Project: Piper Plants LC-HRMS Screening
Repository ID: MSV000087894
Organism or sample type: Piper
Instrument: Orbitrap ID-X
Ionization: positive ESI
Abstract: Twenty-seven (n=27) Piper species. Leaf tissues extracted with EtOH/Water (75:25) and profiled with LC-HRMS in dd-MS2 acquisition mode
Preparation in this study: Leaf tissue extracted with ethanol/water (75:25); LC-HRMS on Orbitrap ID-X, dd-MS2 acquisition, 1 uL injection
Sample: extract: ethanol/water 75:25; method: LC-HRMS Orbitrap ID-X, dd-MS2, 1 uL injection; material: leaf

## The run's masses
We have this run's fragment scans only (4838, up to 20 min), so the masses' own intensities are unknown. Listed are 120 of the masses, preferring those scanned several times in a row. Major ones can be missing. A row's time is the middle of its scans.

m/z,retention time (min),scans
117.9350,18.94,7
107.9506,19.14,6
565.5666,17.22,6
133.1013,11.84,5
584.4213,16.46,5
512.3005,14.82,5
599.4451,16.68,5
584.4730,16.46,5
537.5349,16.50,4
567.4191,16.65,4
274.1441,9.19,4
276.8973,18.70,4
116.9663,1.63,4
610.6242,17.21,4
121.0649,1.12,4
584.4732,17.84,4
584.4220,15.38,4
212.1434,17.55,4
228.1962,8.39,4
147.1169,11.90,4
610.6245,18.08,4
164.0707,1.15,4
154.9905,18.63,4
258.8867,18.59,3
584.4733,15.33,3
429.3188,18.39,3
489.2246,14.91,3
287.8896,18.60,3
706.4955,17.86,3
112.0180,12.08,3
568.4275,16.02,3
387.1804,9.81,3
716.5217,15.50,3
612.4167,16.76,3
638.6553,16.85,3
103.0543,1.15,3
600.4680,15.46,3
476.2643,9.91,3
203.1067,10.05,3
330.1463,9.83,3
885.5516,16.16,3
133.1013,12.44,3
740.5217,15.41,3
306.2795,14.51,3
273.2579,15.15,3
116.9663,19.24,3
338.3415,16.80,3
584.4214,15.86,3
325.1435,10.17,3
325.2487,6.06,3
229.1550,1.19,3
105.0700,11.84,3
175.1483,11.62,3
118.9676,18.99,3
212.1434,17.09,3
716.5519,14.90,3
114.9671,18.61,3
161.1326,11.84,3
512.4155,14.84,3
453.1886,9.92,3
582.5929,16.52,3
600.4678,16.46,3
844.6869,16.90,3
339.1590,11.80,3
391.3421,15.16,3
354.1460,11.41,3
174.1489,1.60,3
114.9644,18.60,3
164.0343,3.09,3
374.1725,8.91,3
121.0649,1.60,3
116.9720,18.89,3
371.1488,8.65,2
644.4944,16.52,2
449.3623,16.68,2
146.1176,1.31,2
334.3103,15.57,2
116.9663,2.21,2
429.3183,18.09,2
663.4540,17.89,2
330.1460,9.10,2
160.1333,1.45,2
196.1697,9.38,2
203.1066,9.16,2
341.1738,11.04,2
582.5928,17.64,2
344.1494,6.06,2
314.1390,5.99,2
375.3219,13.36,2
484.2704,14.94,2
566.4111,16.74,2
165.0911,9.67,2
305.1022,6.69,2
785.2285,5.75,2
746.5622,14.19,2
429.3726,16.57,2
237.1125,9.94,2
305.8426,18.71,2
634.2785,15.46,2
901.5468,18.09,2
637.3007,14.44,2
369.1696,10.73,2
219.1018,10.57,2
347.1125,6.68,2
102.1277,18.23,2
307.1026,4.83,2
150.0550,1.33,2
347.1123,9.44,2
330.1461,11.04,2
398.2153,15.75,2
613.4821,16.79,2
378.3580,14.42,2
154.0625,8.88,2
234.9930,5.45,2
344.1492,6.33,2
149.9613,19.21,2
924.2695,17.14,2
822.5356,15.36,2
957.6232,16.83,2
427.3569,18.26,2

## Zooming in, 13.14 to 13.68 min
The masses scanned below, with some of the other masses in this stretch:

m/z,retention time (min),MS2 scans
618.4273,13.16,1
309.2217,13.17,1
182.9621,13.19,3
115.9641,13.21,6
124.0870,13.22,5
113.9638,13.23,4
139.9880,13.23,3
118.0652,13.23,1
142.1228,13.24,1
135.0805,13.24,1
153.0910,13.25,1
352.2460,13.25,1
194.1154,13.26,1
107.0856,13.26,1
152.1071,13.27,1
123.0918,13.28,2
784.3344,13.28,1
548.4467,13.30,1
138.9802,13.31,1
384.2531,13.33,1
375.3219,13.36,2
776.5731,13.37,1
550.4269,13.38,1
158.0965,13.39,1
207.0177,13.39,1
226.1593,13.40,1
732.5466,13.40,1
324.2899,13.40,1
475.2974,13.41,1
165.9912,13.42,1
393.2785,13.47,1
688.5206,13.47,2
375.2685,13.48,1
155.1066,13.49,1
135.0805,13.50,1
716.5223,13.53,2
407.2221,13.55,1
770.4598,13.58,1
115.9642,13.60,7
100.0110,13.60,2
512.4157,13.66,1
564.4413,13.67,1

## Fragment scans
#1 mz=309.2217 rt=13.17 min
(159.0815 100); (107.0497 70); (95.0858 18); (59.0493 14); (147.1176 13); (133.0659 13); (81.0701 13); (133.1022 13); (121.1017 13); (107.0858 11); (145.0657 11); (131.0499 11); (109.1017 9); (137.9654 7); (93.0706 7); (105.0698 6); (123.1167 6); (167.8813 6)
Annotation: By mass alone: 123.1167 C9H15+, 107.0858 C8H11+, 105.0698 C8H9+, 95.0858 C7H11+, 81.0701 C6H9+, 59.0493 C3H7O+.

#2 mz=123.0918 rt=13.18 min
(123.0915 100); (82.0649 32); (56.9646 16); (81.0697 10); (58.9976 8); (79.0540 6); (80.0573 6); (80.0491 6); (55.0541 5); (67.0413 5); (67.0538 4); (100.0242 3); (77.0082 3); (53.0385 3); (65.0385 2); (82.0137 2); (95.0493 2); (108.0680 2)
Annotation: By mass alone: 82.0649 C5H8N+, 81.0697 C6H9+, 80.0491 C5H6N+, 79.0540 C6H7+, 67.0538 C5H7+, 65.0385 C5H5+, 55.0541 C4H7+, 53.0385 C4H5+.

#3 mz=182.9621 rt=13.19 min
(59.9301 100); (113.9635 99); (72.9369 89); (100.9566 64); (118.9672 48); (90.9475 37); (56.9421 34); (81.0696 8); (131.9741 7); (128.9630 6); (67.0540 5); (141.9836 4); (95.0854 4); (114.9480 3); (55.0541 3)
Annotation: Reads as inorganic or metal-containing ion. Confidence 0.80.

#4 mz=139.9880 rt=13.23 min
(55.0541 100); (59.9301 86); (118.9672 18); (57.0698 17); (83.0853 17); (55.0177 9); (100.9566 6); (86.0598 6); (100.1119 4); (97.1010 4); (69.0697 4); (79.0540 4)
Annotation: Reads as inorganic or metal-containing ion. This scan alone may not settle the call. Confidence 0.78.

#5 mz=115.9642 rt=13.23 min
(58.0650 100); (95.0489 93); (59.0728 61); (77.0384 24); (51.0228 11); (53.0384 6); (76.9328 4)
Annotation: Unknown.

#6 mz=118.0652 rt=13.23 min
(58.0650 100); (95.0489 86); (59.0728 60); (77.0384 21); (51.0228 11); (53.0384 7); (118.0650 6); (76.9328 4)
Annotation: Composition C8H8N+; not identified further.

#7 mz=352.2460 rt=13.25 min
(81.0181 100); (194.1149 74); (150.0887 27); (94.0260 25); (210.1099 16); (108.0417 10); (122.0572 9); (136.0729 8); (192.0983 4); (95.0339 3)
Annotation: Ion C18H35NNaO4+, likely [M+Na]+ of C18H35NO4; structure open. Confidence 0.77.
Chance of each structure for C18H35NO4 [M+Na]+: CCCCCCCCC1OOC(CCCCCCCC(N)=O)O1 (in silico): 19%; other: 81%
Peaks: 94.0260: C3H5NNaO+; 108.0417: C4H7NNaO+; 122.0572: C5H9NNaO+; 136.0729: C6H11NNaO+; 150.0887: C7H13NNaO+; 194.1149: C9H17NNaO2+; 210.1099: C9H17NNaO3+

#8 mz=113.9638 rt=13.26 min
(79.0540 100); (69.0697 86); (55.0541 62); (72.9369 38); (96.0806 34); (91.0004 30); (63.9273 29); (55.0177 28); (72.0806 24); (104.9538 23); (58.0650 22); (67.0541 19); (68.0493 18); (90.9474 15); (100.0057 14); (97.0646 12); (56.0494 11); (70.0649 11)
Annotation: Not annotated.

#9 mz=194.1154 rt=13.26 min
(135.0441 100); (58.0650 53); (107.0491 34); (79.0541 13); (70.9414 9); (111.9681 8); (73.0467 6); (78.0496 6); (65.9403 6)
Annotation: Composition C9H17NNaO2+; not identified further. Another ion of the same compound would help confirm this. Some main peaks are unassigned, so the spectrum may be mixed.

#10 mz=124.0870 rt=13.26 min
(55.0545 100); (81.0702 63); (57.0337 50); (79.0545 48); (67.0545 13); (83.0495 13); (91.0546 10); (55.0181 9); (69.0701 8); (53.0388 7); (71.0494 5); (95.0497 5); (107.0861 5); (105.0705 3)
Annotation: Ion C6H10N3+, likely [M+H]+ of C6H9N3; structure open.

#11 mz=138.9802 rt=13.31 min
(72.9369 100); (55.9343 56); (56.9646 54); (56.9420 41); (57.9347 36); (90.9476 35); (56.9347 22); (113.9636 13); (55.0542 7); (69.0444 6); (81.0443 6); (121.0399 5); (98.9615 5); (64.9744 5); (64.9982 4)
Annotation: Reads as inorganic or metal-containing ion. Confidence 0.80.

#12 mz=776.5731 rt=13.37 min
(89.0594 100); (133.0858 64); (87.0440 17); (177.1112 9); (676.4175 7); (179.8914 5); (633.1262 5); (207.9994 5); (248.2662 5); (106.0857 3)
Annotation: Ion formula probably C38H82NO14+. Confidence 0.50. Class: Organooxygen compounds.
Chance of each structure for C38H78O14 [M+NH4]+: CCCCCCCCCCCCOCCOCCOCCOCCOCCOCCOCCOCCOCCOCCOCCOCCOCCO: 42%; other: 58%
Peaks: 87.0440: C4H7O2+; 89.0594: C4H9O2+; 133.0858: C6H13O3+; 177.1112: C8H17O4+

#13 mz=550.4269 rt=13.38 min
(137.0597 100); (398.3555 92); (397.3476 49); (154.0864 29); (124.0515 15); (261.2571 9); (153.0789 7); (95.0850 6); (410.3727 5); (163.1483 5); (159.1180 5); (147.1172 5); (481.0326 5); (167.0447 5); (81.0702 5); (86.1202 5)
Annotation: By mass alone: 163.1483 C12H19+, 154.0864 C8H12NO2+, 137.0597 C8H9O2+, 95.0850 C7H11+.

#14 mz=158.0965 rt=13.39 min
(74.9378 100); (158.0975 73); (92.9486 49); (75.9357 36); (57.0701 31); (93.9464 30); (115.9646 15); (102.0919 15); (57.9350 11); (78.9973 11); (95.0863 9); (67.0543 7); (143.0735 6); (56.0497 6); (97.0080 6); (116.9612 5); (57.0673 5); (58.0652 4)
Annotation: Ion formula probably C11H12N+. Another ion of the same compound would help confirm this. Some main peaks are unassigned, so the spectrum may be mixed.

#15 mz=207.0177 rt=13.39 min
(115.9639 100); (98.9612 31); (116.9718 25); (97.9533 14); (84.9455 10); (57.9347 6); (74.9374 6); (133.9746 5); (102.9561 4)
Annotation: Reads as inorganic or metal-containing ion. Confidence 0.80.

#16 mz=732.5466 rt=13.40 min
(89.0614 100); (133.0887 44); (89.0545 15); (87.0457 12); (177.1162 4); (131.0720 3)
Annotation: Composition C36H78NO13+; not identified further. This scan alone may not settle the call. Some main peaks are unassigned, so the spectrum may be mixed.

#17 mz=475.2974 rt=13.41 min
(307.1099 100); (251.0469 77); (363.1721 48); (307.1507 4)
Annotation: Ion C28H44O4P+, likely [M+H]+ of C28H43O4P; structure open. Confidence 0.87. Class: Organic phosphoric acids and derivatives.
Peaks: 251.0469: C12H12O4P+; 307.1099: C16H20O4P+; 363.1721: C20H28O4P+

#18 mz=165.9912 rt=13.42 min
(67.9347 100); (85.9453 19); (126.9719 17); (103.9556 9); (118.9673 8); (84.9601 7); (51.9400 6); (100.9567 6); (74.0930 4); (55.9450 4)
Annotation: Reads as inorganic or metal-containing ion. Confidence 0.80.

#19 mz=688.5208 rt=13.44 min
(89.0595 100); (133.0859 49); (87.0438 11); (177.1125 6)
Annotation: Ion C34H74NO12+, likely [M+NH4]+ of C34H70O12; structure open. Confidence 0.88. Class: Organooxygen compounds.
Chance of each structure for C34H70O12 [M+NH4]+: CCCCCCCCCCCCOCCOCCOCCOCCOCCOCCOCCOCCOCCOCCOCCO: 32%; CCCCCCCCCCC(C)OCCOCCOCCOCCOCCOCCOCCOCCOCCOCCOCCO (in silico): 4%; other: 64%
Peaks: 87.0438: C4H7O2+; 89.0595: C4H9O2+; 133.0859: C6H13O3+; 177.1125: C8H17O4+

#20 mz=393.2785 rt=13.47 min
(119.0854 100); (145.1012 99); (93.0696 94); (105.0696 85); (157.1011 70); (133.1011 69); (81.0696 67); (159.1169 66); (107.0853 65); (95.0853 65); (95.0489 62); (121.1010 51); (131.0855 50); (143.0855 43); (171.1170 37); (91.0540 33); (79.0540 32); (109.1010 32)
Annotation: Ion C27H37O2+, likely [M+H]+ of C27H36O2; structure open. Confidence 0.75. Class: Prenol lipids.
Chance of each structure for C27H36O2 [M+H]+: 3-hydroxy-10'-apo-alpha-carotenal, CC(C=CC=O)=CC=CC=C(C)C=CC=C(C)C=CC1C(C)=CC(O)CC1(C)C: 27%; other: 73%
Peaks: 79.0540: C6H7+; 81.0696: C6H9+; 91.0540: C7H7+; 93.0696: C7H9+; 95.0489: C6H7O+; 95.0853: C7H11+; 105.0696: C8H9+; 107.0853: C8H11+; 109.1010: C8H13+; 119.0854: C9H11+; 121.1010: C9H13+; 131.0855: C10H11+; 133.1011: C10H13+; 143.0855: C11H11+; 145.1012: C11H13+; 157.1011: C12H13+; 159.1169: C12H15+; 171.1170: C13H15+

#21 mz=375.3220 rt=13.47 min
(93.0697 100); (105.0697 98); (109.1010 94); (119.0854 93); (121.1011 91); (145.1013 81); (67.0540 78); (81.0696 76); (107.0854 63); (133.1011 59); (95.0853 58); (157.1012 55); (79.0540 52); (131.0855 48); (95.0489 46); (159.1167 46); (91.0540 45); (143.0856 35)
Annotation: By mass alone: 159.1167 C12H15+, 157.1012 C12H13+, 145.1013 C11H13+, 143.0856 C11H11+, 133.1011 C10H13+, 131.0855 C10H11+, 121.1011 C9H13+, 119.0854 C9H11+, 109.1010 C8H13+, 107.0854 C8H11+, 105.0697 C8H9+, 95.0853 C7H11+, 95.0489 C6H7O+, 93.0697 C7H9+, 91.0540 C7H7+, 81.0696 C6H9+, 79.0540 C6H7+, 67.0540 C5H7+. Possible markers: 91.0540 (benzyl or tropylium).

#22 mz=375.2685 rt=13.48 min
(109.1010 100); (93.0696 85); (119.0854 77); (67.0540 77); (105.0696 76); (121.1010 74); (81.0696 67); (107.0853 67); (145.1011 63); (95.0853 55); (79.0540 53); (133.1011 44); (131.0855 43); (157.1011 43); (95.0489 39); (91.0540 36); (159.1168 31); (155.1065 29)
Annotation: Comes out with scan 20, and together they fit one molecule, C27H36O2, as [M+H]+ there and [M+H-H2O]+ here. That would make the ion C27H35O+.
Peaks: 67.0540: C5H7+; 79.0540: C6H7+; 81.0696: C6H9+; 91.0540: C7H7+; 93.0696: C7H9+; 95.0489: C6H7O+; 95.0853: C7H11+; 105.0696: C8H9+; 107.0853: C8H11+; 109.1010: C8H13+; 119.0854: C9H11+; 121.1010: C9H13+; 131.0855: C10H11+; 133.1011: C10H13+; 145.1011: C11H13+; 157.1011: C12H13+; 159.1168: C12H15+

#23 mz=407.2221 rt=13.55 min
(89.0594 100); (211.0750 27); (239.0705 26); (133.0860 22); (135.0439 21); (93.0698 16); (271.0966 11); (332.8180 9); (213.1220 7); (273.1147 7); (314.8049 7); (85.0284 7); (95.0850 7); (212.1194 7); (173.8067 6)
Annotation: By mass alone: 133.0860 C6H13O3+, 95.0850 C7H11+, 93.0698 C7H9+, 89.0594 C4H9O2+, 85.0284 C4H5O2+. Possible markers: 133.0860 (polyethylene glycol unit), 89.0594 (polyethylene glycol unit).

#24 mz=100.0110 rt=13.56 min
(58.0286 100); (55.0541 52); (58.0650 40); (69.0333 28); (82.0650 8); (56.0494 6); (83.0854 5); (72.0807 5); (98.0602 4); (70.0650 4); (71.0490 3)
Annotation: No annotation.

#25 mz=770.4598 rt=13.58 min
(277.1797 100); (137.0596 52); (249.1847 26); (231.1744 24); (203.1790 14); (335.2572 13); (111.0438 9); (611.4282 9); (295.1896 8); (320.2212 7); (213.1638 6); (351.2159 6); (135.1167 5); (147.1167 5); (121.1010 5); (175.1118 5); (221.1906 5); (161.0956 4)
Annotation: By mass alone: 147.1167 C11H15+, 137.0596 C8H9O2+, 135.1167 C10H15+, 111.0438 C6H7O2+.

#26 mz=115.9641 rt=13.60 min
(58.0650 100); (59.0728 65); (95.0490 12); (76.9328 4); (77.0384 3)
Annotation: Unknown.

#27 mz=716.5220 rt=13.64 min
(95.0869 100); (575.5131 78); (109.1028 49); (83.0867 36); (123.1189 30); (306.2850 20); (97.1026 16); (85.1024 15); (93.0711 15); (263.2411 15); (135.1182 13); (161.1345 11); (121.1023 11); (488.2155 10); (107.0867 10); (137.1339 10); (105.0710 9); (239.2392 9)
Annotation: Composition C39H75NO8P+; not identified further.

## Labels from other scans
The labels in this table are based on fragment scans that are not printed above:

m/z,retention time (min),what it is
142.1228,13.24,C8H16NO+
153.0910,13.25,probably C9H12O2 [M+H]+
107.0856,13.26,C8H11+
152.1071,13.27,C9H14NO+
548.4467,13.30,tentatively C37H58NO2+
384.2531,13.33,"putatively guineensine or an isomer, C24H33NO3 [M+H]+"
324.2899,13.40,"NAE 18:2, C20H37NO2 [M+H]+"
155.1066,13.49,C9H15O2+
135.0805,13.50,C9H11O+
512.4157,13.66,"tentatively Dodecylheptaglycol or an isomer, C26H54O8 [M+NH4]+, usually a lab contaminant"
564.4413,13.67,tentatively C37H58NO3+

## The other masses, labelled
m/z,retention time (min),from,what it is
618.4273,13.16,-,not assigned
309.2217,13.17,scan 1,not assigned
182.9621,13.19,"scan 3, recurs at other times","probably an inorganic or metal-containing ion (perhaps background, or a peak's tail)"
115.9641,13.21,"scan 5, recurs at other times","not assigned (perhaps background, or a peak's tail)"
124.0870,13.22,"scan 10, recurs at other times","probably C6H9N3 [M+H]+ (perhaps background, or a peak's tail)"
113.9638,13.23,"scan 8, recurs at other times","not assigned (perhaps background, or a peak's tail)"
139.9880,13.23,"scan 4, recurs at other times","probably an inorganic or metal-containing ion (perhaps background, or a peak's tail)"
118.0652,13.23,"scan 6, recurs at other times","probably C8H8N+ (perhaps background, or a peak's tail)"
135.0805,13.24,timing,probably [M+H-H2O]+ of the molecule that gives 153.0910 (C9H12O2)
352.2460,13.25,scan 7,probably C18H35NO4 [M+Na]+
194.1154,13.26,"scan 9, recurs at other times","probably C9H17NNaO2+ (the spectrum may be mixed) (perhaps background, or a peak's tail)"
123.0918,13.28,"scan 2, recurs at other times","not assigned (perhaps background, or a peak's tail)"
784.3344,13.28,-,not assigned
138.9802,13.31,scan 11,probably an inorganic or metal-containing ion
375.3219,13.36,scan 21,not assigned
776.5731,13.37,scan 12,tentatively C38H82NO14+
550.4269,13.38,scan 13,not assigned
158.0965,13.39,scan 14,tentatively C11H12N+ (the spectrum may be mixed)
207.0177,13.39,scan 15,probably an inorganic or metal-containing ion
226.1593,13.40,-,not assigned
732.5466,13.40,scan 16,probably C36H78NO13+ (the spectrum may be mixed)
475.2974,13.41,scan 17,probably C28H43O4P [M+H]+
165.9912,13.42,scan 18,probably an inorganic or metal-containing ion
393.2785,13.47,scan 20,probably C27H36O2 [M+H]+
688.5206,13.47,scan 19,probably C34H70O12 [M+NH4]+
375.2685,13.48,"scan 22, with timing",probably [M+H-H2O]+ of the molecule that gives 393.2785 (C27H36O2)
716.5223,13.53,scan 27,probably C39H75NO8P+
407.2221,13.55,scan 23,not assigned
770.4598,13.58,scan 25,not assigned
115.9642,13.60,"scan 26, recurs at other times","not assigned (perhaps background, or a peak's tail)"
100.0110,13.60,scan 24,not assigned

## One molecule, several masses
- At 13.25 min, 2 masses probably come from one molecule, C9H12O2: 153.0910 [M+H]+ and 135.0805 [M+H-H2O]+.
- At 13.47 min, 2 masses probably come from one molecule, C27H36O2: 393.2785 [M+H]+ and 375.2685 [M+H-H2O]+.